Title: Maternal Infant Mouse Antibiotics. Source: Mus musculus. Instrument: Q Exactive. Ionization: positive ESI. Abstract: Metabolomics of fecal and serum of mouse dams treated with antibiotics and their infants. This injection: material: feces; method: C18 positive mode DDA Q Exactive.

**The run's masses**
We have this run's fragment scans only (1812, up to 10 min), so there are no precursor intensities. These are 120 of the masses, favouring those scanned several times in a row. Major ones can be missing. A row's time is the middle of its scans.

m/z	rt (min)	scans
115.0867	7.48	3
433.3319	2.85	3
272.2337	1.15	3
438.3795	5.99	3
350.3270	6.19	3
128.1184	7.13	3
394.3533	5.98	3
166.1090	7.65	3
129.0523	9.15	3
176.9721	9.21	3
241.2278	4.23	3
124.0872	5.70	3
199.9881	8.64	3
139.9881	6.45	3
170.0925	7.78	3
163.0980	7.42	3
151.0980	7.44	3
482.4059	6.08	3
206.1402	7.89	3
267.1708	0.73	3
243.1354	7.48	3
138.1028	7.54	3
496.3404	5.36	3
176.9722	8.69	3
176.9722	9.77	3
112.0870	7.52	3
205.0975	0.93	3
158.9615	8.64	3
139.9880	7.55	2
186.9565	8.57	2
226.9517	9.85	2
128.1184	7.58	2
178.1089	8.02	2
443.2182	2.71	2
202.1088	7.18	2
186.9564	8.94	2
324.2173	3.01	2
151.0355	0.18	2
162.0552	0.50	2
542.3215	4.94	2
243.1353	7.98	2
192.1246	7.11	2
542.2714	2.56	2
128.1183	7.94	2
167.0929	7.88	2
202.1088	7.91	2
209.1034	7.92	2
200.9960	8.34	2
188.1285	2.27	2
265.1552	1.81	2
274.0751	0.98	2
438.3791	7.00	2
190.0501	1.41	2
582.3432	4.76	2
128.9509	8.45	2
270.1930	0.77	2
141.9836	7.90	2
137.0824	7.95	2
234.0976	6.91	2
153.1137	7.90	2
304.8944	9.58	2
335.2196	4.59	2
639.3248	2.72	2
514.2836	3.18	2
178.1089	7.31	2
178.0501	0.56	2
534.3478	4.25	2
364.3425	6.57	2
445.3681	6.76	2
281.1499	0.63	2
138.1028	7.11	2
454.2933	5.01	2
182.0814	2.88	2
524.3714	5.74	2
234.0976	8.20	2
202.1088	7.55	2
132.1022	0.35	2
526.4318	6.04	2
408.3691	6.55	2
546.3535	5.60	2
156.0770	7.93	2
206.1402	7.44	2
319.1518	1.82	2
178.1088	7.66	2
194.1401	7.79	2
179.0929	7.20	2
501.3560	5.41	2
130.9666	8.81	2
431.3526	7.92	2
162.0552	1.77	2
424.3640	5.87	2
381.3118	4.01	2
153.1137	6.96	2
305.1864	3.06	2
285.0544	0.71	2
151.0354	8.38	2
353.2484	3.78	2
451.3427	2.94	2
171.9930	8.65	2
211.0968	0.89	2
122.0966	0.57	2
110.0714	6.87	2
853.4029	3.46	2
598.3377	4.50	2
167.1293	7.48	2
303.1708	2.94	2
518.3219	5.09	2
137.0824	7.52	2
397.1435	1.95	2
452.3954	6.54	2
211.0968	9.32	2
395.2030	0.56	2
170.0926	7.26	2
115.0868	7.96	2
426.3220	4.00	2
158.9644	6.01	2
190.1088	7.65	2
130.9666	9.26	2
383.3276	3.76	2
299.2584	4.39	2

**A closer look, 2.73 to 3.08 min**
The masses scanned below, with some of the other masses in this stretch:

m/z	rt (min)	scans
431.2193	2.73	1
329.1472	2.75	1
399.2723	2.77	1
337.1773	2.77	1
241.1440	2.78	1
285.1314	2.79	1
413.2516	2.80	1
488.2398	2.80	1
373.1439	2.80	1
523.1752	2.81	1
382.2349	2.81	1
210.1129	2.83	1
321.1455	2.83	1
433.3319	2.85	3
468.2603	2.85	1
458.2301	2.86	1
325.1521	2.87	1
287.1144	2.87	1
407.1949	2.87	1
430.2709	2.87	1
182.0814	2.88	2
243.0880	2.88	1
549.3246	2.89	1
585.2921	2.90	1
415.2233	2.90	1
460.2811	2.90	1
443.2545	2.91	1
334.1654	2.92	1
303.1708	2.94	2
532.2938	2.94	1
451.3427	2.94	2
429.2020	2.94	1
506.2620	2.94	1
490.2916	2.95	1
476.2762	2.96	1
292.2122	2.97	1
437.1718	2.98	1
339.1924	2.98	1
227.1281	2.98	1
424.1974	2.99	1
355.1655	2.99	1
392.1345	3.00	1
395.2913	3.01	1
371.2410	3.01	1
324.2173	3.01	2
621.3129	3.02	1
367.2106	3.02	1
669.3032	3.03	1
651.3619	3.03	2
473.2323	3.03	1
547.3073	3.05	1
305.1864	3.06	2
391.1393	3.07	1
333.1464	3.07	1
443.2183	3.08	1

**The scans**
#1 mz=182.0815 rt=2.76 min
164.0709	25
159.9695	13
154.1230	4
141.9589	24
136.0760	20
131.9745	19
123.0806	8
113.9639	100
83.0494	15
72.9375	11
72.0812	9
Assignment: Tentative composition C9H12NO3+. Much of the strong signal is not assigned to this ion.

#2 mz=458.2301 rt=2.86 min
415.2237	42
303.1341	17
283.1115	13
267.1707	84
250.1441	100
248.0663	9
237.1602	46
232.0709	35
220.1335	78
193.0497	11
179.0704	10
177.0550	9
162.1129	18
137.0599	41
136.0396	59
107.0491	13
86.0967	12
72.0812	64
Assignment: Losses from the precursor: HNCO to 415.2237. Low-mass fragments fit 162.1129 C7H16NO3+, 137.0599 C8H9O2+, 107.0491 C7H7O+, 86.0967 C5H12N+, 72.0812 C4H10N+. Ranked ion formulas (unconfirmed): C24H32N3O6+, score 0.09. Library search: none.

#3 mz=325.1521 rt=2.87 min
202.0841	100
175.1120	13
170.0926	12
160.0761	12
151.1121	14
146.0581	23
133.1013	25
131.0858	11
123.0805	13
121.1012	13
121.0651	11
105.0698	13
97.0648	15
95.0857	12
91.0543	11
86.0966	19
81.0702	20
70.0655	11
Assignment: Low-mass fragments fit 170.0926 C7H12N3O2+, 151.1121 C10H15O+, 133.1013 C10H13+, 131.0858 C10H11+, 123.0805 C8H11O+, 121.1012 C9H13+, 121.0651 C8H9O+, 105.0698 C8H9+, 97.0648 C6H9O+, 95.0857 C7H11+, 91.0543 C7H7+, 86.0966 C5H12N+, 81.0702 C6H9+, 70.0655 C4H8N+. Formula: undetermined. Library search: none.

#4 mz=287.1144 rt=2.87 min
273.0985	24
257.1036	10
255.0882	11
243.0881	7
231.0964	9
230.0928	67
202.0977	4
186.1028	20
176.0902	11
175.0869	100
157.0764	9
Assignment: Ion C14H15N4O3+, likely [M+H]+ of C14H14N4O3; structure open. (p = 0.94). Likely class: Pteridines and derivatives.
Possible structures for C14H14N4O3 [M+H]+ (probability): 10-(methoxymethyl)-7,8-dimethylbenzo[g]pteridine-2,4-dione, COCn1c2nc(=O)[nH]c(=O)c-2nc2cc(C)c(C)cc21 (32%); 10-(2-hydroxyethyl)-7,8-dimethylbenzo[g]pteridine-2,4-dione, Cc1cc2nc3c(=O)[nH]c(=O)nc-3n(CCO)c2cc1C (8%); COCn1c(=O)nc(O)c2nc3cc(C)c(C)cc3nc21 (in silico) (4%); Cc1cc2c(cc1C)[n+]([O-])c1c(=O)n(C)c(=O)nc-1n2C (3%); not listed (53%)
Peak assignments: 157.0764: C10H9N2+; 175.0869: C10H11N2O+; 186.1028: C11H12N3+; 202.0977: C11H12N3O+ loss of C3H3NO2; 230.0928: C12H12N3O2+ loss of C2H3NO; 243.0881: C12H11N4O2+ loss of C2H4O; 255.0882: C13H11N4O2+ loss of CH4O; 257.1036: C13H13N4O2+ loss of CH2O; 273.0985: C13H13N4O3+ loss of CH2

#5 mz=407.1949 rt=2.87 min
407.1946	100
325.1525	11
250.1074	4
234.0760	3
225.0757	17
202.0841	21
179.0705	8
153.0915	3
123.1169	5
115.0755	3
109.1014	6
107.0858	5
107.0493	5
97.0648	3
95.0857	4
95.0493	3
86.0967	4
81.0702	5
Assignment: Ion C22H28N2NaO4+, likely [M+Na]+ of C22H28N2O4; structure open. This ion alone may not settle the call. (p = 0.90).
Peak assignments: 81.0702: C6H9+; 86.0967: C5H12N+; 95.0493: C6H7O+; 95.0857: C7H11+; 97.0648: C6H9O+; 107.0493: C7H7O+; 107.0858: C8H11+; 109.1014: C8H13+; 115.0755: C6H11O2+; 123.1169: C9H15+; 153.0915: C9H13O2+; 179.0705: C10H11O3+; 202.0841: C10H13NNaO2+; 225.0757: C12H12NNaO2+•; 234.0760: C12H12NO4+; 250.1074: C13H16NO4+; 325.1525: C17H22N2NaO3+ loss of C5H6O; 407.1946: precursor

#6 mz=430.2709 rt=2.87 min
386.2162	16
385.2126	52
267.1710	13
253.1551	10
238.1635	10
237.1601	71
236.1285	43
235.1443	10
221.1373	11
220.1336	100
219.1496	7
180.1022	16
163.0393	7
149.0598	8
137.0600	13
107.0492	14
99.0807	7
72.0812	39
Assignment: Losses from the precursor: C2H7N to 385.2126. Ranked ion formulas (unconfirmed): C24H36N3O4+, score 0.50. If right, neutral C24H35N3O4, [M+H]+. Assuming C24H36N3O4+: fragments: 385.2126 C22H29N2O4+, 267.1710 C14H23N2O3+, 253.1551 C13H21N2O3+, 237.1601 C13H21N2O2+, 236.1285 C13H18NO3+, 235.1443 C13H19N2O2+, 220.1336 C13H18NO2+, 219.1496 C13H19N2O+, 180.1022 C10H14NO2+, 163.0393 C9H7O3+, 149.0598 C9H9O2+, 137.0600 C8H9O2+, 107.0492 C7H7O+, 99.0807 C6H11O+, 72.0812 C4H10N+. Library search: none.

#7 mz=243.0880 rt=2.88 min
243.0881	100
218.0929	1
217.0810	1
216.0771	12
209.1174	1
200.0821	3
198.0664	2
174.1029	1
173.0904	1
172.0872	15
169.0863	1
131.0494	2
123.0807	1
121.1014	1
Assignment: Level 2: lumichrome | C12H10N4O2 | [M+H]+ | [nH]1c(=O)[nH]c(=O)c2nc3cc(C)c(C)cc3nc12 Isomers are not excluded.
Peak assignments: 172.0872: C10H10N3+ loss of C2HNO2; 198.0664: C11H8N3O+ loss of CH3NO; 200.0821: C11H10N3O+ loss of HNCO; 216.0771: C11H10N3O2+ loss of HCN; 243.0881: precursor

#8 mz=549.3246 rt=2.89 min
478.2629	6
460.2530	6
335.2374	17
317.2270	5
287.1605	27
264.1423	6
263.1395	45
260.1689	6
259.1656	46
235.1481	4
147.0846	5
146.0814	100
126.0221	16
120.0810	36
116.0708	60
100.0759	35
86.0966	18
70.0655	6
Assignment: Low-mass fragments fit 146.0814 C6H12NO3+, 120.0810 C8H10N+, 116.0708 C5H10NO2+, 100.0759 C5H10NO+, 86.0966 C5H12N+, 70.0655 C4H8N+. Commonly read as 120.0810 (phenylalanine immonium), 86.0966 (leucine or isoleucine immonium), though other structures fit. Formula: undetermined. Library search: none.

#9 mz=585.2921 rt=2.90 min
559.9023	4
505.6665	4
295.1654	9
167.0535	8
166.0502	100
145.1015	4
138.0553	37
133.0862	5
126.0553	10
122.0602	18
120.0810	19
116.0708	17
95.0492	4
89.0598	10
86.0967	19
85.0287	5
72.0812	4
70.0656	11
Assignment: Tentative composition C30H41N4O8+. This ion alone may not settle the call. (p = 0.63).
Peak assignments: 70.0656: C4H8N+; 72.0812: C4H10N+; 85.0287: C4H5O2+; 86.0967: C5H12N+; 95.0492: C6H7O+; 116.0708: C5H10NO2+; 120.0810: C8H10N+; 122.0602: C7H8NO+; 126.0553: C6H8NO2+; 138.0553: C7H8NO2+; 145.1015: C11H13+; 166.0502: C8H8NO3+; 295.1654: C15H23N2O4+

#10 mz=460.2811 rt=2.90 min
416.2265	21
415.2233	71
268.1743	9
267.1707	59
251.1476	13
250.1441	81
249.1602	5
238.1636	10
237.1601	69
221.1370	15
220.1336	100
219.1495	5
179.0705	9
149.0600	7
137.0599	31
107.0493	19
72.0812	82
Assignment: Tentative composition C25H38N3O5+. This ion alone may not settle the call. (p = 0.80).
Peak assignments: 72.0812: C4H10N+; 107.0493: C7H7O+; 137.0599: C8H9O2+; 149.0600: C9H9O2+; 179.0705: C10H11O3+; 219.1495: C13H19N2O+; 220.1336: C13H18NO2+; 237.1601: C13H21N2O2+; 249.1602: C14H21N2O2+; 250.1441: C14H20NO3+; 267.1707: C14H23N2O3+; 415.2233: C23H31N2O5+ loss of C2H7N

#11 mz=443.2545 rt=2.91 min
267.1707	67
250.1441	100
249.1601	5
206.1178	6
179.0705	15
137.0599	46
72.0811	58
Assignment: Ion C25H35N2O5+, likely [M+H]+ of C25H34N2O5; structure open. (p = 0.82).
Peak assignments: 72.0811: C4H10N+; 137.0599: C8H9O2+; 179.0705: C10H11O3+; 206.1178: C12H16NO2+; 249.1601: C14H21N2O2+; 250.1441: C14H20NO3+; 267.1707: C14H23N2O3+

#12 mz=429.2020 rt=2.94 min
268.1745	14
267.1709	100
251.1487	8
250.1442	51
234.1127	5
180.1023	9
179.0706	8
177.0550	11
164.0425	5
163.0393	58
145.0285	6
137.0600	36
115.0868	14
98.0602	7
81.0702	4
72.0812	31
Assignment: Ion C23H29N2O6+, likely [M+H]+ of C23H28N2O6; structure open. A better scan would help confirm this. (p = 0.83).
Possible structures for C23H28N2O6 [M+H]+ (probability): COc1cc(C=CC(=O)NCCCCNC(=O)CCc2ccc(O)c(O)c2)ccc1O (in silico) (16%); not listed (84%)
Peak assignments: 72.0812: C4H10N+; 81.0702: C6H9+; 98.0602: C5H8NO+; 115.0868: C5H11N2O+; 137.0600: C8H9O2+; 145.0285: C9H5O2+; 163.0393: C9H7O3+; 177.0550: C10H9O3+; 179.0706: C10H11O3+; 180.1023: C10H14NO2+; 234.1127: C13H16NO3+; 250.1442: C14H20NO3+; 267.1709: C14H23N2O3+

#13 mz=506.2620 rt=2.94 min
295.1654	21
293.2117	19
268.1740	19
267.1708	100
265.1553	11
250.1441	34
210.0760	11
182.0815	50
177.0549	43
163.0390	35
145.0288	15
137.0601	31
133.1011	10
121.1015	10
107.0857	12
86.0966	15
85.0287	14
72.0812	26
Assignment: Tentative composition C27H37N3NaO5+. This ion alone may not settle the call. (p = 0.55).
Peak assignments: 72.0812: C4H10N+; 85.0287: C4H5O2+; 86.0966: C5H12N+; 107.0857: C8H11+; 121.1015: C9H13+; 133.1011: C10H13+; 137.0601: C8H9O2+; 145.0288: C9H5O2+; 163.0390: C9H7O3+; 177.0549: C10H9O3+; 182.0815: C9H12NO3+; 210.0760: C10H12NO4+; 250.1441: C14H20NO3+; 265.1553: C14H21N2O3+; 267.1708: C14H23N2O3+; 293.2117: C18H29O3+; 295.1654: C15H23N2O4+

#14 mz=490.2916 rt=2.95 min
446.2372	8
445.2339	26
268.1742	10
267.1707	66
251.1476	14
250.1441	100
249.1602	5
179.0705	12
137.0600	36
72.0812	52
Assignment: Tentative composition C26H40N3O6+. (p = 0.55).
Peak assignments: 72.0812: C4H10N+; 137.0600: C8H9O2+; 179.0705: C10H11O3+; 249.1602: C14H21N2O2+; 250.1441: C14H20NO3+; 267.1707: C14H23N2O3+; 445.2339: C24H33N2O6+ loss of C2H7N

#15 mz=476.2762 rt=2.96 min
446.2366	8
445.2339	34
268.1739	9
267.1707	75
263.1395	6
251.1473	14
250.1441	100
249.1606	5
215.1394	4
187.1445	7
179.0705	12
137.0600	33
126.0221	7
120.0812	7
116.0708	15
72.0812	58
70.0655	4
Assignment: Tentative composition C25H38N3O6+. A better scan would help confirm this. (p = 0.70).
Peak assignments: 70.0655: C4H8N+; 72.0812: C4H10N+; 116.0708: C5H10NO2+; 120.0812: C8H10N+; 137.0600: C8H9O2+; 179.0705: C10H11O3+; 187.1445: C9H19N2O2+; 215.1394: C10H19N2O3+; 249.1606: C14H21N2O2+; 250.1441: C14H20NO3+; 263.1395: C14H19N2O3+; 267.1707: C14H23N2O3+; 445.2339: C24H33N2O6+ loss of CH5N

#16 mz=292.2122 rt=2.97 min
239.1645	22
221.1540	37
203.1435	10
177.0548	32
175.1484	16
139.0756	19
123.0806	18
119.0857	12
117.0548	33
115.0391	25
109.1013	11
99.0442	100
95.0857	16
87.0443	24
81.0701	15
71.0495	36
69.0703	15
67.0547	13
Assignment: A weak lead: FA 14:1;O3, C14H26O5, [M+NH4]+. (p = 0.71).
Peak assignments: 67.0547: C5H7+; 69.0703: C5H9+; 71.0495: C4H7O+; 81.0701: C6H9+; 87.0443: C4H7O2+; 95.0857: C7H11+; 99.0442: C5H7O2+; 109.1013: C8H13+; 115.0391: C5H7O3+; 117.0548: C5H9O3+; 119.0857: C9H11+; 123.0806: C8H11O+; 139.0756: C8H11O2+; 175.1484: C13H19+; 203.1435: C14H19O+; 221.1540: C14H21O2+; 239.1645: C14H23O3+ loss of 2 H2O + NH3

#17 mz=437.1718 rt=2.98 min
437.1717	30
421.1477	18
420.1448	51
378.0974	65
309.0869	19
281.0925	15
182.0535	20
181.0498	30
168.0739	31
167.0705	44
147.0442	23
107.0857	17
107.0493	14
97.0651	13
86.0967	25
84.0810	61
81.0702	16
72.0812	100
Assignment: Tentative composition C24H25N2O6+. A better scan would help confirm this. (p = 0.78).
Peak assignments: 72.0812: C4H10N+; 81.0702: C6H9+; 84.0810: C5H10N+; 86.0967: C5H12N+; 97.0651: C6H9O+; 107.0493: C7H7O+; 107.0857: C8H11+; 147.0442: C9H7O2+; 167.0705: C9H11O3+; 181.0498: C9H9O4+; 281.0925: C16H13N2O3+; 309.0869: C17H13N2O4+; 378.0974: C21H16NO6+ loss of C3H9N; 420.1448: C24H22NO6+ loss of NH3; 437.1717: precursor

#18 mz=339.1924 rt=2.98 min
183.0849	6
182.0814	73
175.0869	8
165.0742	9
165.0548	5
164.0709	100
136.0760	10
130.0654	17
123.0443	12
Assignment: Tentative composition C20H28NaO3+. This ion alone may not settle the call. Much of the strong signal is not assigned to this ion.

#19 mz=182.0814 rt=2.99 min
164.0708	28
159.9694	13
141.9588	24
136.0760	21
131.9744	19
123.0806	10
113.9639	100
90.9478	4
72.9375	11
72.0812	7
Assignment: Tentative composition C9H12NO3+. Much of the strong signal is not assigned to this ion.

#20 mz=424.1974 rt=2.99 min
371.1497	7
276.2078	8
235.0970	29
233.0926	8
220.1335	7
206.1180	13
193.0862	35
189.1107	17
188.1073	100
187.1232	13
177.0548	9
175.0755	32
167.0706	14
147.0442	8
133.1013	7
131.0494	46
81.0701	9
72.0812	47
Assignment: Tentative composition C21H30NO8+. A better scan would help confirm this. (p = 0.74).
Peak assignments: 81.0701: C6H9+; 131.0494: C9H7O+; 133.1013: C10H13+; 147.0442: C9H7O2+; 167.0706: C9H11O3+; 175.0755: C11H11O2+; 177.0548: C10H9O3+; 188.1073: C12H14NO+; 193.0862: C11H13O3+; 206.1180: C12H16NO2+; 220.1335: C13H18NO2+; 235.0970: C13H15O4+; 371.1497: C21H23O6+ loss of 2 H2O + NH3

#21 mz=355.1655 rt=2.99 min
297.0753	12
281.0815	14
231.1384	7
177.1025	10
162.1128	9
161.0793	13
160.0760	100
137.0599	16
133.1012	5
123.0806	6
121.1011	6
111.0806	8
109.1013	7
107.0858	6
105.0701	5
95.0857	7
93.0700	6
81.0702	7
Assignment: Tentative composition C20H23N2O4+. (p = 0.55).
Peak assignments: 81.0702: C6H9+; 93.0700: C7H9+; 95.0857: C7H11+; 105.0701: C8H9+; 107.0858: C8H11+; 109.1013: C8H13+; 111.0806: C7H11O+; 121.1011: C9H13+; 123.0806: C8H11O+; 133.1012: C10H13+; 137.0599: C8H9O2+; 160.0760: C10H10NO+; 162.1128: C7H16NO3+; 177.1025: C10H13N2O+; 231.1384: C15H19O2+; 281.0815: C17H13O4+ loss of C3H10N2

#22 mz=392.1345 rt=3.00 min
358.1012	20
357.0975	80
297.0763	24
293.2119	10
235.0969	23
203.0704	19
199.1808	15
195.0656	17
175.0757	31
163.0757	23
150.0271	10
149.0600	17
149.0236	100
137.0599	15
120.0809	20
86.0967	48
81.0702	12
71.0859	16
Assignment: The ion is C19H22NO8+. (p = 0.99).
Peak assignments: 71.0859: C5H11+; 81.0702: C6H9+; 137.0599: C8H9O2+; 149.0236: C8H5O3+; 149.0600: C9H9O2+; 163.0757: C10H11O2+; 175.0757: C11H11O2+; 195.0656: C10H11O4+; 203.0704: C12H11O3+; 235.0969: C13H15O4+; 297.0763: C17H13O5+; 357.0975: C19H17O7+ loss of H2O + NH3

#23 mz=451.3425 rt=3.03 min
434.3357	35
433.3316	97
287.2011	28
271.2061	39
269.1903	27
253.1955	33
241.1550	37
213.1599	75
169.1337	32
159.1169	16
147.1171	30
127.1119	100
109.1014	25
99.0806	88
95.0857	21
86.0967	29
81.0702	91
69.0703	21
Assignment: Losses from the precursor: H2O to 433.3316. Low-mass fragments fit 169.1337 C9H17N2O+, 159.1169 C12H15+, 147.1171 C11H15+, 127.1119 C8H15O+, 109.1014 C8H13+, 99.0806 C6H11O+, 95.0857 C7H11+, 86.0967 C5H12N+, 81.0702 C6H9+, 69.0703 C5H9+. Commonly read as 86.0967 (leucine or isoleucine immonium), though other structures fit. Formula: undetermined. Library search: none.

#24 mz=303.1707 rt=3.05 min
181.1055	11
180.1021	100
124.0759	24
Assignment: Tentative composition C17H23N2O3+. (p = 0.53).
Peak assignments: 124.0759: C7H10NO+; 180.1021: C10H14NO2+

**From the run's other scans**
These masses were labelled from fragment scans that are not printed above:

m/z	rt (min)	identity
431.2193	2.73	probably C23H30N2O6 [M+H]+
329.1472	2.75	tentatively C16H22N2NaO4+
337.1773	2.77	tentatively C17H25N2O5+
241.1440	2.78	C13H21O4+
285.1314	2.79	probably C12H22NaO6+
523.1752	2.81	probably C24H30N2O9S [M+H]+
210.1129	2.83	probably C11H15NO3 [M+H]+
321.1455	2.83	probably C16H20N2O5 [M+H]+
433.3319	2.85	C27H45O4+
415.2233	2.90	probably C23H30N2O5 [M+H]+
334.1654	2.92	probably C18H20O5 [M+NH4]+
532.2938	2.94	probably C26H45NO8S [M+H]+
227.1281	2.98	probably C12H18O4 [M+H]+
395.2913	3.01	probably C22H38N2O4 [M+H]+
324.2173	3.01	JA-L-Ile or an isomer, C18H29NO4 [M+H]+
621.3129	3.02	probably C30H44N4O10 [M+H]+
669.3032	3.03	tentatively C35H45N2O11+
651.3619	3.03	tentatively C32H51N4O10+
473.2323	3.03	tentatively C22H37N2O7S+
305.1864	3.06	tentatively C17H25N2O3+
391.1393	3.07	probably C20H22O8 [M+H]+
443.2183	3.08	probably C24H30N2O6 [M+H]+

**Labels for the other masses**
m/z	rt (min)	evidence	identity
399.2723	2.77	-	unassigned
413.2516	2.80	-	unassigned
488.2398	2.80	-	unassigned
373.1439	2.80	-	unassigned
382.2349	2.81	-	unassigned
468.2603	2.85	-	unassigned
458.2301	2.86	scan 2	unassigned
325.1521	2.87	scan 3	unassigned
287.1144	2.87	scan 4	probably C14H14N4O3 [M+H]+
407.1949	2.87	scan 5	probably C22H28N2O4 [M+Na]+
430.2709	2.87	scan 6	unassigned
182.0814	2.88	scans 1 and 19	tentatively C9H12NO3+ (the spectrum may be mixed)
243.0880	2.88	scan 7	putatively lumichrome, C12H10N4O2 [M+H]+
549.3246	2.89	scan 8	unassigned
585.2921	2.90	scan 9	tentatively C30H41N4O8+
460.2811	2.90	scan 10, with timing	probably [M+NH4]+ of the molecule that gives 443.2545 (C25H34N2O5)
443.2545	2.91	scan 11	probably C25H34N2O5 [M+H]+
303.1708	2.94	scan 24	tentatively C17H23N2O3+
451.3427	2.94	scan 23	unassigned
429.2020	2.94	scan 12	probably C23H28N2O6 [M+H]+
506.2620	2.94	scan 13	tentatively C27H37N3NaO5+
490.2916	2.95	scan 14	tentatively C26H40N3O6+
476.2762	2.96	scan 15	tentatively C25H38N3O6+
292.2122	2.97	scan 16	tentatively FA 14:1;O3, C14H26O5 [M+NH4]+
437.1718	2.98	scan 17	tentatively C24H25N2O6+
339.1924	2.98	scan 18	tentatively C20H28NaO3+ (the spectrum may be mixed)
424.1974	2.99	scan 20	tentatively C21H30NO8+
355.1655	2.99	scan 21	tentatively C20H23N2O4+
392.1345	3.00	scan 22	C19H22NO8+
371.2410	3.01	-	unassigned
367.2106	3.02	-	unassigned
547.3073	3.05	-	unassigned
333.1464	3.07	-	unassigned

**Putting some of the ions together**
- At 2.91 min, 2 masses probably come from one molecule, C25H34N2O5: 443.2545 [M+H]+ and 460.2811 [M+NH4]+.